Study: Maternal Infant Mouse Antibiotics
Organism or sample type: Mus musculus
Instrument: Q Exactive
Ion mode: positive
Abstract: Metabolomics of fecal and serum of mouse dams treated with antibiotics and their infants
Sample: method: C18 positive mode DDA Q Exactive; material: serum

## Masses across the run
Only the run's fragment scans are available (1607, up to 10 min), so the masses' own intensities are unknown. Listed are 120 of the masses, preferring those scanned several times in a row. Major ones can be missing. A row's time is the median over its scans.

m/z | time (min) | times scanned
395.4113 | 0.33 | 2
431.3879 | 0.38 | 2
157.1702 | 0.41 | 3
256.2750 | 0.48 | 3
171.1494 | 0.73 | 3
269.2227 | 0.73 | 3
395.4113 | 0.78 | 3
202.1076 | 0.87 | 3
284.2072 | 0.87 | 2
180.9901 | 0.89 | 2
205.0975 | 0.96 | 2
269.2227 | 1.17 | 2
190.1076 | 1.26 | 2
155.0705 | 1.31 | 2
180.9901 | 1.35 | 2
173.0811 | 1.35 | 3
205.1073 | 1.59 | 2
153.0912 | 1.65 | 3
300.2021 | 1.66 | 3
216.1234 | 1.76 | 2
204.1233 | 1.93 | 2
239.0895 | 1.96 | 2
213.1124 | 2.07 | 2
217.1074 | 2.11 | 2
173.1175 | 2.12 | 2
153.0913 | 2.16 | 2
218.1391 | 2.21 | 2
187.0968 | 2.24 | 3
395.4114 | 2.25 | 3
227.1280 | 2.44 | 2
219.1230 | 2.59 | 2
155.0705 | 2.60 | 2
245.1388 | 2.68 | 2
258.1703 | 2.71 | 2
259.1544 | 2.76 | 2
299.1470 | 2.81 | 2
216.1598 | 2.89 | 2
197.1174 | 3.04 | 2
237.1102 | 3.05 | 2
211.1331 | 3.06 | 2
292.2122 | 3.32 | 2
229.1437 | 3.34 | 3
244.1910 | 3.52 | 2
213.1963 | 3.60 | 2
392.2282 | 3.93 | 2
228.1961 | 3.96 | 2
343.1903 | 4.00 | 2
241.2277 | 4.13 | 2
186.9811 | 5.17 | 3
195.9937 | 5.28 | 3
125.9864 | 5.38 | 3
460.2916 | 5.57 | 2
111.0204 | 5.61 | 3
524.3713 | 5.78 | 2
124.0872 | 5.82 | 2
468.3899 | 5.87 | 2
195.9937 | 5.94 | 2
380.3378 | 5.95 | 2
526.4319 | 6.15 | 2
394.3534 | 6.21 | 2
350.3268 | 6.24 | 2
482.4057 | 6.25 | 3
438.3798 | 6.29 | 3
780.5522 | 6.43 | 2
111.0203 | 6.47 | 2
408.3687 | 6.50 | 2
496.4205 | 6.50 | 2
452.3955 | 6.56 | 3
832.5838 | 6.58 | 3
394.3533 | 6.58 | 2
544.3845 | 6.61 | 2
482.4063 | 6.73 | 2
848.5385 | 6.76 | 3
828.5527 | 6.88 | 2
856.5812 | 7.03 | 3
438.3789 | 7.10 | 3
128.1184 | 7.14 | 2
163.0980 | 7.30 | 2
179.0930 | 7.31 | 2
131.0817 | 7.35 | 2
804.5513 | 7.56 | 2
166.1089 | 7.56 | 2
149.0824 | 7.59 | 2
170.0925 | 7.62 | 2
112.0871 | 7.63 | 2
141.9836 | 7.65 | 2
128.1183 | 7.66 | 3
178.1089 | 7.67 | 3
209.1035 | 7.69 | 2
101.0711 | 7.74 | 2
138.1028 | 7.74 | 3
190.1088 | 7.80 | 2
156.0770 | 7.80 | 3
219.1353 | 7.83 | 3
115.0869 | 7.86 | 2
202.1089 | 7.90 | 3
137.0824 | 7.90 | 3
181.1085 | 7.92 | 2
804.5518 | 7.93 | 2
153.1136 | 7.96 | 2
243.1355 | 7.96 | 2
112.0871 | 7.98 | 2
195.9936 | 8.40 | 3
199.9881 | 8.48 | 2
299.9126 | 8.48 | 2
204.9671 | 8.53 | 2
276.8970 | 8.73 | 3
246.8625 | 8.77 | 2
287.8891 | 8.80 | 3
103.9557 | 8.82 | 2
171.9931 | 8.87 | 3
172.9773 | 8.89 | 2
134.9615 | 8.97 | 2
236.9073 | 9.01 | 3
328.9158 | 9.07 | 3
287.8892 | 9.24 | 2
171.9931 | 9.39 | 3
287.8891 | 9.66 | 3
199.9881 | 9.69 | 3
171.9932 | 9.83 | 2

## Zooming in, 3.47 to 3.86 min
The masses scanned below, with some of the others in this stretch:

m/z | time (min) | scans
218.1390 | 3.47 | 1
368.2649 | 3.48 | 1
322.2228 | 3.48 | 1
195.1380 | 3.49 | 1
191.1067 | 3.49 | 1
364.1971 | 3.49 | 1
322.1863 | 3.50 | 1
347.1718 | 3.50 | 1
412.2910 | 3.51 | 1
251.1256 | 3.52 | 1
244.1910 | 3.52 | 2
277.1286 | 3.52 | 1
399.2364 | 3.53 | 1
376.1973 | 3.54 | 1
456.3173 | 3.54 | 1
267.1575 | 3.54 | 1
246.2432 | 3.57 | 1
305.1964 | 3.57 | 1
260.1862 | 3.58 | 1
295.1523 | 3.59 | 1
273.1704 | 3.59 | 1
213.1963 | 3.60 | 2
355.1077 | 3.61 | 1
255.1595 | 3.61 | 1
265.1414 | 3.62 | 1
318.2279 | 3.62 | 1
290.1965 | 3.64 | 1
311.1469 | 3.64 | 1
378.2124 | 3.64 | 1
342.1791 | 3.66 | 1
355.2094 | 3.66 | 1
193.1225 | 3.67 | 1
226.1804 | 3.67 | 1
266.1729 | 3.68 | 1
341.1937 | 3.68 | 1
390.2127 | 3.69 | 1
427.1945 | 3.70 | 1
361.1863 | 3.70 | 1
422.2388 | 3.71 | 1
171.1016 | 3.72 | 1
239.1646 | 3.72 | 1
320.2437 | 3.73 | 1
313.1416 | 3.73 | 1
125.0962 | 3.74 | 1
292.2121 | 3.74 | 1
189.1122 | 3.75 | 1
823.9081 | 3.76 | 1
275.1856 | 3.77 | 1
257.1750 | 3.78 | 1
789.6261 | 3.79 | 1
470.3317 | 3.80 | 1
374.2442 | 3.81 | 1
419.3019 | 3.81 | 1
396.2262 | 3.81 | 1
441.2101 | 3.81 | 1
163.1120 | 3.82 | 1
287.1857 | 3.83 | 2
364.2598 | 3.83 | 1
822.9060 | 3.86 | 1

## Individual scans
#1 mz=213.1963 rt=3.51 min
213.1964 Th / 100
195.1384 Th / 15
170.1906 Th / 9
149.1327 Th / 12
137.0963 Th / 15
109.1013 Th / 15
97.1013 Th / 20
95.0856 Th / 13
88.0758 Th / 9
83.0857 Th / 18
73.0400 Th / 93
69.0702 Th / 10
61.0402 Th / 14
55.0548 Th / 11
Assigned ions: 149.1327 C11H17+, 109.1013 C8H13+, 97.1013 C7H13+, 95.0856 C7H11+, 83.0857 C6H11+, 73.0400 C2H5N2O+. Ion C12H25N2O+, likely [M+H]+ of C12H24N2O; structure open.

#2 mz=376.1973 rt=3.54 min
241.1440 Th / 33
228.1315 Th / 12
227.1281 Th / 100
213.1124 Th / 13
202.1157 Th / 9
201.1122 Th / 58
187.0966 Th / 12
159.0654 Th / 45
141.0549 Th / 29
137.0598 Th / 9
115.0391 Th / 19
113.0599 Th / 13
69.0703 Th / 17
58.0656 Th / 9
Ion C17H30NO8+, likely [M+NH4]+ of C17H26O8; structure open.

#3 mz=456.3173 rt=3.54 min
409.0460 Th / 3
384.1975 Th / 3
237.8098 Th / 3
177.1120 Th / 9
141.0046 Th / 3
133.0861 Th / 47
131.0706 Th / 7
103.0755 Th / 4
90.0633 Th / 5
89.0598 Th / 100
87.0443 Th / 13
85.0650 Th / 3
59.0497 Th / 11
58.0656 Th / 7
Assigned ions: 133.0861 C6H13O3+, 89.0598 C4H9O2+, 87.0443 C4H7O2+. Ion C21H46NO9+, likely [M+NH4]+ of C21H42O9; structure open.

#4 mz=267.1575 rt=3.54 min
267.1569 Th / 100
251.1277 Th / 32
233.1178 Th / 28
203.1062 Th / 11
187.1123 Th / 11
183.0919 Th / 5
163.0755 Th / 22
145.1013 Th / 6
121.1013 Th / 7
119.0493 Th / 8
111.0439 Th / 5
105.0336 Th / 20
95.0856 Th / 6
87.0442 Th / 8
Small ions: 145.1013 C11H13+, 121.1013 C9H13+, 111.0439 C6H7O2+, 95.0856 C7H11+, 87.0442 C4H7O2+.

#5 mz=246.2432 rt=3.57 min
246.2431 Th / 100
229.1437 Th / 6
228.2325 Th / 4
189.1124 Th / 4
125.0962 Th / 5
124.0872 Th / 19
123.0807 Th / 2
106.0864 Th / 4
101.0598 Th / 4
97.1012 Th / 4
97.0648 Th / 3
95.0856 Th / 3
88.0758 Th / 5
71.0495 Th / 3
Precursor loses H2O to 228.2325. Best ion formula, uncertain: C14H32NO2+. This scan alone may not settle the call.
Candidates for C14H28O2 [M+NH4]+, with the chance of each: Myristic acid, CCCCCCCCCCCCCC(=O)O, p=0.26; something else, p=0.74

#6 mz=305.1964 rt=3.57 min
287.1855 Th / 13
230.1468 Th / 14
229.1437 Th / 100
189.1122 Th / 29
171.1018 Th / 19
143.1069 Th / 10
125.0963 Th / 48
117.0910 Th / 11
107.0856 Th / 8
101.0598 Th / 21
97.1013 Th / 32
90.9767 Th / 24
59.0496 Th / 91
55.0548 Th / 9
Ion C15H29O6+, likely [M+H]+ of C15H28O6; structure open.
Candidates for C15H28O6 [M+H]+, with the chance of each: 9-[2-(2-hydroxypropoxy)propoxy]-9-oxononanoic acid, CC(O)COC(C)COC(=O)CCCCCCCC(=O)O, p=0.05; bis(3-hydroxypropyl) nonanedioate, O=C(CCCCCCCC(=O)OCCCO)OCCCO, p=0.04; bis(2-hydroxypropyl) nonanedioate, CC(O)COC(=O)CCCCCCCC(=O)OCC(C)O, p=0.03; something else, p=0.88

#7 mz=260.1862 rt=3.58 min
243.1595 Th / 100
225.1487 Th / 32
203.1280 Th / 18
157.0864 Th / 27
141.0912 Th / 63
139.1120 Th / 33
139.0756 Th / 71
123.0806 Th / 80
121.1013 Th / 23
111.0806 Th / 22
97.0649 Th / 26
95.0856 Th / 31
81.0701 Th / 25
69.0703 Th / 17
The ion is C13H26NO4+.

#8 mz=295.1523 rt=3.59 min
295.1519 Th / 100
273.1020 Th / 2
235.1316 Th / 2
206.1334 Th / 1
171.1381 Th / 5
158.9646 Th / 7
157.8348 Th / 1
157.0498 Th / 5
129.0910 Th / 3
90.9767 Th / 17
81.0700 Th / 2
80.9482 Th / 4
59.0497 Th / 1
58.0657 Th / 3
Best ion formula, uncertain: C14H24NaO5+. This ion alone may not settle the call.

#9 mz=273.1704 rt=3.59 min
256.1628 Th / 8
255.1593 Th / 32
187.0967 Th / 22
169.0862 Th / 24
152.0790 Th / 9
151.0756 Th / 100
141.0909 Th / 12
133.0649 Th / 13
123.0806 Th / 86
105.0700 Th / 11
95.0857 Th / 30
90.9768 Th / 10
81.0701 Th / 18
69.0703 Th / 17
Precursor loses H2O to 255.1593. The ion is C14H25O5+.

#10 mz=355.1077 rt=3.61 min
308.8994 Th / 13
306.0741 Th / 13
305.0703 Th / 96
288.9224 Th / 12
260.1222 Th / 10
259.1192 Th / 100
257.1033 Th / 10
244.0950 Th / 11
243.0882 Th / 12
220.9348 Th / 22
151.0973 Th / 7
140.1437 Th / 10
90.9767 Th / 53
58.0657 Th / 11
Ion C14H19N4O5S+, likely [M+H]+ of C14H18N4O5S; structure open. This scan alone may not settle the call.

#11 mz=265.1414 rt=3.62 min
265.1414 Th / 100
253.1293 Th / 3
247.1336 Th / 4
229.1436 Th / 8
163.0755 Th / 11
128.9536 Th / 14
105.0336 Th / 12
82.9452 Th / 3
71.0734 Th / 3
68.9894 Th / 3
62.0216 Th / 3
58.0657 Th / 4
The ion is C13H22NaO4+. This ion alone may not settle the call.

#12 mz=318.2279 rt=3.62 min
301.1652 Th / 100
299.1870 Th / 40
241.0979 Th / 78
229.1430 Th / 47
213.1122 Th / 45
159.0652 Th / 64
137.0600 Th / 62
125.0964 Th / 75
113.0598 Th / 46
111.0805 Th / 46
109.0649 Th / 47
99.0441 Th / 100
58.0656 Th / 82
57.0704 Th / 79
Best ion formula, uncertain: C16H32NO5+. This ion alone may not settle the call.

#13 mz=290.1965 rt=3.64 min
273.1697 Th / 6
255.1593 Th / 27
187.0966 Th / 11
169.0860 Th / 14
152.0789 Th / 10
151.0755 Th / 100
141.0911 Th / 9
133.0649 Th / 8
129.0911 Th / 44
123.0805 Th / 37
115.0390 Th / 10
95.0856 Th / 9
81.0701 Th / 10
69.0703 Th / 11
The ion is C14H28NO5+.

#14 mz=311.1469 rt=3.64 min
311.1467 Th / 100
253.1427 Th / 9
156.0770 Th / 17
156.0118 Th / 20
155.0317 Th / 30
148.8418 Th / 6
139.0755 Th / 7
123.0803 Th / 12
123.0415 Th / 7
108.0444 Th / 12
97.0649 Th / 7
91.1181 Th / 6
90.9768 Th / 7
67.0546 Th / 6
Best ion formula, uncertain: C14H24NaO6+. This ion alone may not settle the call.

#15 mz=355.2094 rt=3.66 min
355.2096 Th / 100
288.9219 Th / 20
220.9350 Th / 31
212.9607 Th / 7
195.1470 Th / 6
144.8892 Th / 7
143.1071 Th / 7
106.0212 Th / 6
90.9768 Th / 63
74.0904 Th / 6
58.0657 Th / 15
Small ions: 143.1071 C8H15O2+, 58.0657 C3H8N+.

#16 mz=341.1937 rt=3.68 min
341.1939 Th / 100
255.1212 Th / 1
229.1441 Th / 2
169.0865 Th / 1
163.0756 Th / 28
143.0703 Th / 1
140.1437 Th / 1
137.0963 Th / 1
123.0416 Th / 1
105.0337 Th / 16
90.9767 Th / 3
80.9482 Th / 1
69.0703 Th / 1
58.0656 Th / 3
Ion C16H30NaO6+, likely [M+Na]+ of C16H30O6; structure open. Likely class: Fatty Acyls. This ion alone may not settle the call.

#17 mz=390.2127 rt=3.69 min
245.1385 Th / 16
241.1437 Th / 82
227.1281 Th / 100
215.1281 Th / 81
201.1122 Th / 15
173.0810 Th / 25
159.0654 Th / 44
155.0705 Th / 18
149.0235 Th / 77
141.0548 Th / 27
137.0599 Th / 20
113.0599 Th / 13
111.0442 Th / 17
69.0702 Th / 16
Ion C18H32NO8+, likely [M+NH4]+ of C18H28O8; structure open.

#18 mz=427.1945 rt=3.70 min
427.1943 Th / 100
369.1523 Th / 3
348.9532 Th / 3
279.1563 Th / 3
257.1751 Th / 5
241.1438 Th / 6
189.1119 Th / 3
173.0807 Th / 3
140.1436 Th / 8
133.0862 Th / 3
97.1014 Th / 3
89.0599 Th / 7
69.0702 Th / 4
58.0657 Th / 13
Ion C19H32NaO9+, likely [M+Na]+ of C19H32O9; structure open. This ion alone may not settle the call.

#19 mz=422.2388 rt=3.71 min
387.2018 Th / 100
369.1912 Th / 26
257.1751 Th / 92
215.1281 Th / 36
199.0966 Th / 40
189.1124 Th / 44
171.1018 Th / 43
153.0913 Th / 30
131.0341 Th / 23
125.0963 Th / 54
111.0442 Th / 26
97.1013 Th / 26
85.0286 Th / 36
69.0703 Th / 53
Appears at about the same time as scan 18, and together they fit one molecule, C19H32O9, as [M+Na]+ there and [M+NH4]+ here. So this ion is probably C19H36NO9+.

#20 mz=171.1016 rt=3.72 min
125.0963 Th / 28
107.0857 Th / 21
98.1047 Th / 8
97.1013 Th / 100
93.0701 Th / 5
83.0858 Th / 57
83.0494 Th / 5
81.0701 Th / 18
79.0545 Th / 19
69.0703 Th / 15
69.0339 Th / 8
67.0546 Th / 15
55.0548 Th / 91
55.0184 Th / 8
The ion is C9H15O3+. Likely class: Lactones.

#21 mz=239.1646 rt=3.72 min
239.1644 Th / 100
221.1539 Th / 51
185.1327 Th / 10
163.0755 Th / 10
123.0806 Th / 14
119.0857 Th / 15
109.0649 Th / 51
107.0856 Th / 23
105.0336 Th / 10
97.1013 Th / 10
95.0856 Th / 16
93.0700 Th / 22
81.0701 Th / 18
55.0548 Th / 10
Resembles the [M+H-2H2O]+ spectrum of FA 18:2;O3 (m/z 293.2111); the precursor differs by -C4H6. That gives C14H23O3+. The formula is firmer than the structure.

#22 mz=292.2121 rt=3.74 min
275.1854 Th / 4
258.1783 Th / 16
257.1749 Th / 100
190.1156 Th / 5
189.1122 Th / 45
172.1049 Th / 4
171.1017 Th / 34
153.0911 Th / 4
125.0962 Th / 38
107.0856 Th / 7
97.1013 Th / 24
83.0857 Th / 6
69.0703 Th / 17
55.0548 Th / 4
Precursor loses H2O + NH3 to 257.1749. [M+NH4]+ of C14H26O5; best candidate, uncertain: neopentyl glycol azelate, CC(C)(CO)COC(=O)CCCCCCCC(=O)O. Likely class: Hydroxy acids and derivatives.
Candidates for C14H26O5 [M+NH4]+, with the chance of each: neopentyl glycol azelate, CC(C)(CO)COC(=O)CCCCCCCC(=O)O, p=0.54; 9-(5-hydroxypentoxy)-9-oxononanoic acid, O=C(O)CCCCCCCC(=O)OCCCCCO, p=0.04; something else, p=0.42

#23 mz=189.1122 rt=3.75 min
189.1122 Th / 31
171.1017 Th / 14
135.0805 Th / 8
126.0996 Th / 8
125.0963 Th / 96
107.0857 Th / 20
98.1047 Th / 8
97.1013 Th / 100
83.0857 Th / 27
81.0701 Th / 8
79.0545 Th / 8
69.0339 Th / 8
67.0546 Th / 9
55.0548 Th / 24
[M+H]+, C9H16O4, OC(=O)CCCCCCCC(=O)O, Azelaic acid [level 2]

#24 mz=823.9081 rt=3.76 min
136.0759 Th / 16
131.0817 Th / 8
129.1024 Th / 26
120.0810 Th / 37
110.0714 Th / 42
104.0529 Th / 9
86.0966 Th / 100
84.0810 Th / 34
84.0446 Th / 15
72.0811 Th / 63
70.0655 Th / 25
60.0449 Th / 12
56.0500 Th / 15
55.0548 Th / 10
Small ions: 120.0810 C8H10N+, 110.0714 C5H8N3+, 86.0966 C5H12N+, 84.0810 C5H10N+, 72.0811 C4H10N+.

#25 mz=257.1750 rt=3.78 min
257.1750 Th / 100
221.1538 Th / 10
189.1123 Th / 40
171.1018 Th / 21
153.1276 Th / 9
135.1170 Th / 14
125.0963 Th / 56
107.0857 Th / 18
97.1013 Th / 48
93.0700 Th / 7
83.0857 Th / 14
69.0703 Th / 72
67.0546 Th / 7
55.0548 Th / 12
Comes out with scan 22, and the two masses fit one molecule, C14H26O5, as [M+NH4]+ there and [M+H-H2O]+ here. So this ion is probably C14H25O4+.

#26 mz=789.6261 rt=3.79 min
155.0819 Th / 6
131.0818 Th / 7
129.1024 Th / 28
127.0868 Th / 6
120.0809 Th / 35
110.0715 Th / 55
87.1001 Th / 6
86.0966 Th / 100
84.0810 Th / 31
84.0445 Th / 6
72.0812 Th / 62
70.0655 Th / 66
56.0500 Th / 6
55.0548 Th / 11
Small ions: 120.0809 C8H10N+, 110.0715 C5H8N3+, 86.0966 C5H12N+, 72.0812 C4H10N+, 70.0655 C4H8N+.

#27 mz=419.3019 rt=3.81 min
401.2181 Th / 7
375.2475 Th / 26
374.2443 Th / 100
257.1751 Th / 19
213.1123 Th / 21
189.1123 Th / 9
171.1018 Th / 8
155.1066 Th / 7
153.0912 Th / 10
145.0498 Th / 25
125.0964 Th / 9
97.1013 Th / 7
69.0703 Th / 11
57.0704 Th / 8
Precursor loses C2H7N to 374.2443. Small ions: 153.0912 C9H13O2+, 145.0498 C6H9O4+, 125.0964 C8H13O+, 69.0703 C5H9+, 57.0704 C4H9+.

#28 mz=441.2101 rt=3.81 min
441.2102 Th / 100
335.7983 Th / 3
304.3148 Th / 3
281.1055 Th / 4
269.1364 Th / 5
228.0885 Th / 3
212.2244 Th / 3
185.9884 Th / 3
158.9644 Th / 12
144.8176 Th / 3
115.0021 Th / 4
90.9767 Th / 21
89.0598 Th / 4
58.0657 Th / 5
Best ion formula, uncertain: C20H34NaO9+. This ion alone may not settle the call.

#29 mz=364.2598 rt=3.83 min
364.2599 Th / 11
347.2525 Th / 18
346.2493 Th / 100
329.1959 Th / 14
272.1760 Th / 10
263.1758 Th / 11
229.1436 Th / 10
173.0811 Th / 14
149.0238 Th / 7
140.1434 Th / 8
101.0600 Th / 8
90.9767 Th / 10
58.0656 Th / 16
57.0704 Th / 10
Precursor loses H2O to 346.2493. Fragment formulas: 346.2493 C20H32N3O2+, 263.1758 C15H23N2O2+, 58.0656 C3H8N+. Best ion formula, uncertain: C20H34N3O3+.

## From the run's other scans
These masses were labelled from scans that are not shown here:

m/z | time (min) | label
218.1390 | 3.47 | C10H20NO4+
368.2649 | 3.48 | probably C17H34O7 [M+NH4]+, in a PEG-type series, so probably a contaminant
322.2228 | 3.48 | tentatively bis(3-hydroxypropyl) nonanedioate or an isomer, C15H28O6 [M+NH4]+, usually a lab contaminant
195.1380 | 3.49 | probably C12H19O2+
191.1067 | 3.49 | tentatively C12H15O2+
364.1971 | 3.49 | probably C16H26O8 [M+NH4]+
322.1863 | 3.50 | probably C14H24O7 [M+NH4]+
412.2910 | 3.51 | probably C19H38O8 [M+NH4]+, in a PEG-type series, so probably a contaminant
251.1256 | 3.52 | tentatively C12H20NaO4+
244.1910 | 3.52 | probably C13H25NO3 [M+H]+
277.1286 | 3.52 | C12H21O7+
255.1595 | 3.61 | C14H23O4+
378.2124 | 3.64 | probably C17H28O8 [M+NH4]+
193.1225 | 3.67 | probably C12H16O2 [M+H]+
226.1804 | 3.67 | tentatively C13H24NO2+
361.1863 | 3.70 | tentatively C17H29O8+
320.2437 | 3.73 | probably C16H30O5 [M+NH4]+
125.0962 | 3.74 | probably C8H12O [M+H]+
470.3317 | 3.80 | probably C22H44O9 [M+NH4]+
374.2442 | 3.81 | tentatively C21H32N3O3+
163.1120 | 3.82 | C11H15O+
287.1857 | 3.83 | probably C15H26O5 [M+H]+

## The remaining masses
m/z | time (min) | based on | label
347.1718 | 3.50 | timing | probably [M+H]+ of the molecule that gives 364.1971 (C16H26O8)
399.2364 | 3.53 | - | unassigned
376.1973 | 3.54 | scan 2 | probably C17H26O8 [M+NH4]+
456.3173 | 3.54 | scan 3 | probably C21H42O9 [M+NH4]+, in a PEG-type series, so probably a contaminant
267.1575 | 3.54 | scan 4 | unassigned
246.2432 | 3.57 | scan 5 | tentatively C14H32NO2+
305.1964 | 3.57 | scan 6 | probably C15H28O6 [M+H]+
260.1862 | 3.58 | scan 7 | C13H26NO4+
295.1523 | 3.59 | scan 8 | tentatively C14H24NaO5+
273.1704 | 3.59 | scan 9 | C14H25O5+
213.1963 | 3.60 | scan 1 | probably C12H24N2O [M+H]+
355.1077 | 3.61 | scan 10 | probably C14H18N4O5S [M+H]+
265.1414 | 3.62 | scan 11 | probably C13H22NaO4+
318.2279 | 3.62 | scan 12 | tentatively C16H32NO5+
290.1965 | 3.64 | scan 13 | C14H28NO5+
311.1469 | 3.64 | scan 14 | tentatively C14H24NaO6+
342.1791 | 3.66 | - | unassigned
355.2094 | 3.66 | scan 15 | unassigned
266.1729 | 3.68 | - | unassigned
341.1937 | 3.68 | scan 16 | probably C16H30O6 [M+Na]+
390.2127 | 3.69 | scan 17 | probably C18H28O8 [M+NH4]+
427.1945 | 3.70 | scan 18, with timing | probably [M+Na]+ of the molecule that gives 422.2388 (C19H32O9)
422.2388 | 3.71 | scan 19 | probably C19H32O9 [M+NH4]+
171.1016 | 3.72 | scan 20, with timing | probably [M+H-H2O]+ of the molecule that gives 189.1122 (putatively Azelaic acid)
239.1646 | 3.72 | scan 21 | C14H23O3+
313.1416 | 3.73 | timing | probably [M+K]+ of the molecule that gives 292.2121 (tentatively neopentyl glycol azelate), usually a lab contaminant
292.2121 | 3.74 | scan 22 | tentatively neopentyl glycol azelate, C14H26O5 [M+NH4]+, usually a lab contaminant
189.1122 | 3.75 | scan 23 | putatively Azelaic acid, C9H16O4 [M+H]+
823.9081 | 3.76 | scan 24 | unassigned
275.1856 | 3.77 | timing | probably [M+H]+ of the molecule that gives 292.2121 (tentatively neopentyl glycol azelate), usually a lab contaminant
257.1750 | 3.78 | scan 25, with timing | probably [M+H-H2O]+ of the molecule that gives 292.2121 (tentatively neopentyl glycol azelate), usually a lab contaminant
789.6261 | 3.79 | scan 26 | unassigned
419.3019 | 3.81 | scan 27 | unassigned
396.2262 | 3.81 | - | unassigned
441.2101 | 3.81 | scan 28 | tentatively C20H34NaO9+
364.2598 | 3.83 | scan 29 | tentatively C20H34N3O3+
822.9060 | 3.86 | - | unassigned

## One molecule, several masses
- At 3.49 min, 2 masses probably come from one molecule, C16H26O8: 364.1971 [M+NH4]+ and 347.1718 [M+H]+.
- At 3.71 min, 2 masses probably come from one molecule, C19H32O9: 422.2388 [M+NH4]+ and 427.1945 [M+Na]+.
- At 3.74 min, 4 masses probably come from one molecule, tentatively neopentyl glycol azelate (C14H26O5), usually a lab contaminant: 292.2121 [M+NH4]+, 275.1856 [M+H]+, 313.1416 [M+K]+ and 257.1750 [M+H-H2O]+.
- At 3.75 min, 2 masses probably come from one molecule, putatively Azelaic acid (C9H16O4): 189.1122 [M+H]+ and 171.1016 [M+H-H2O]+.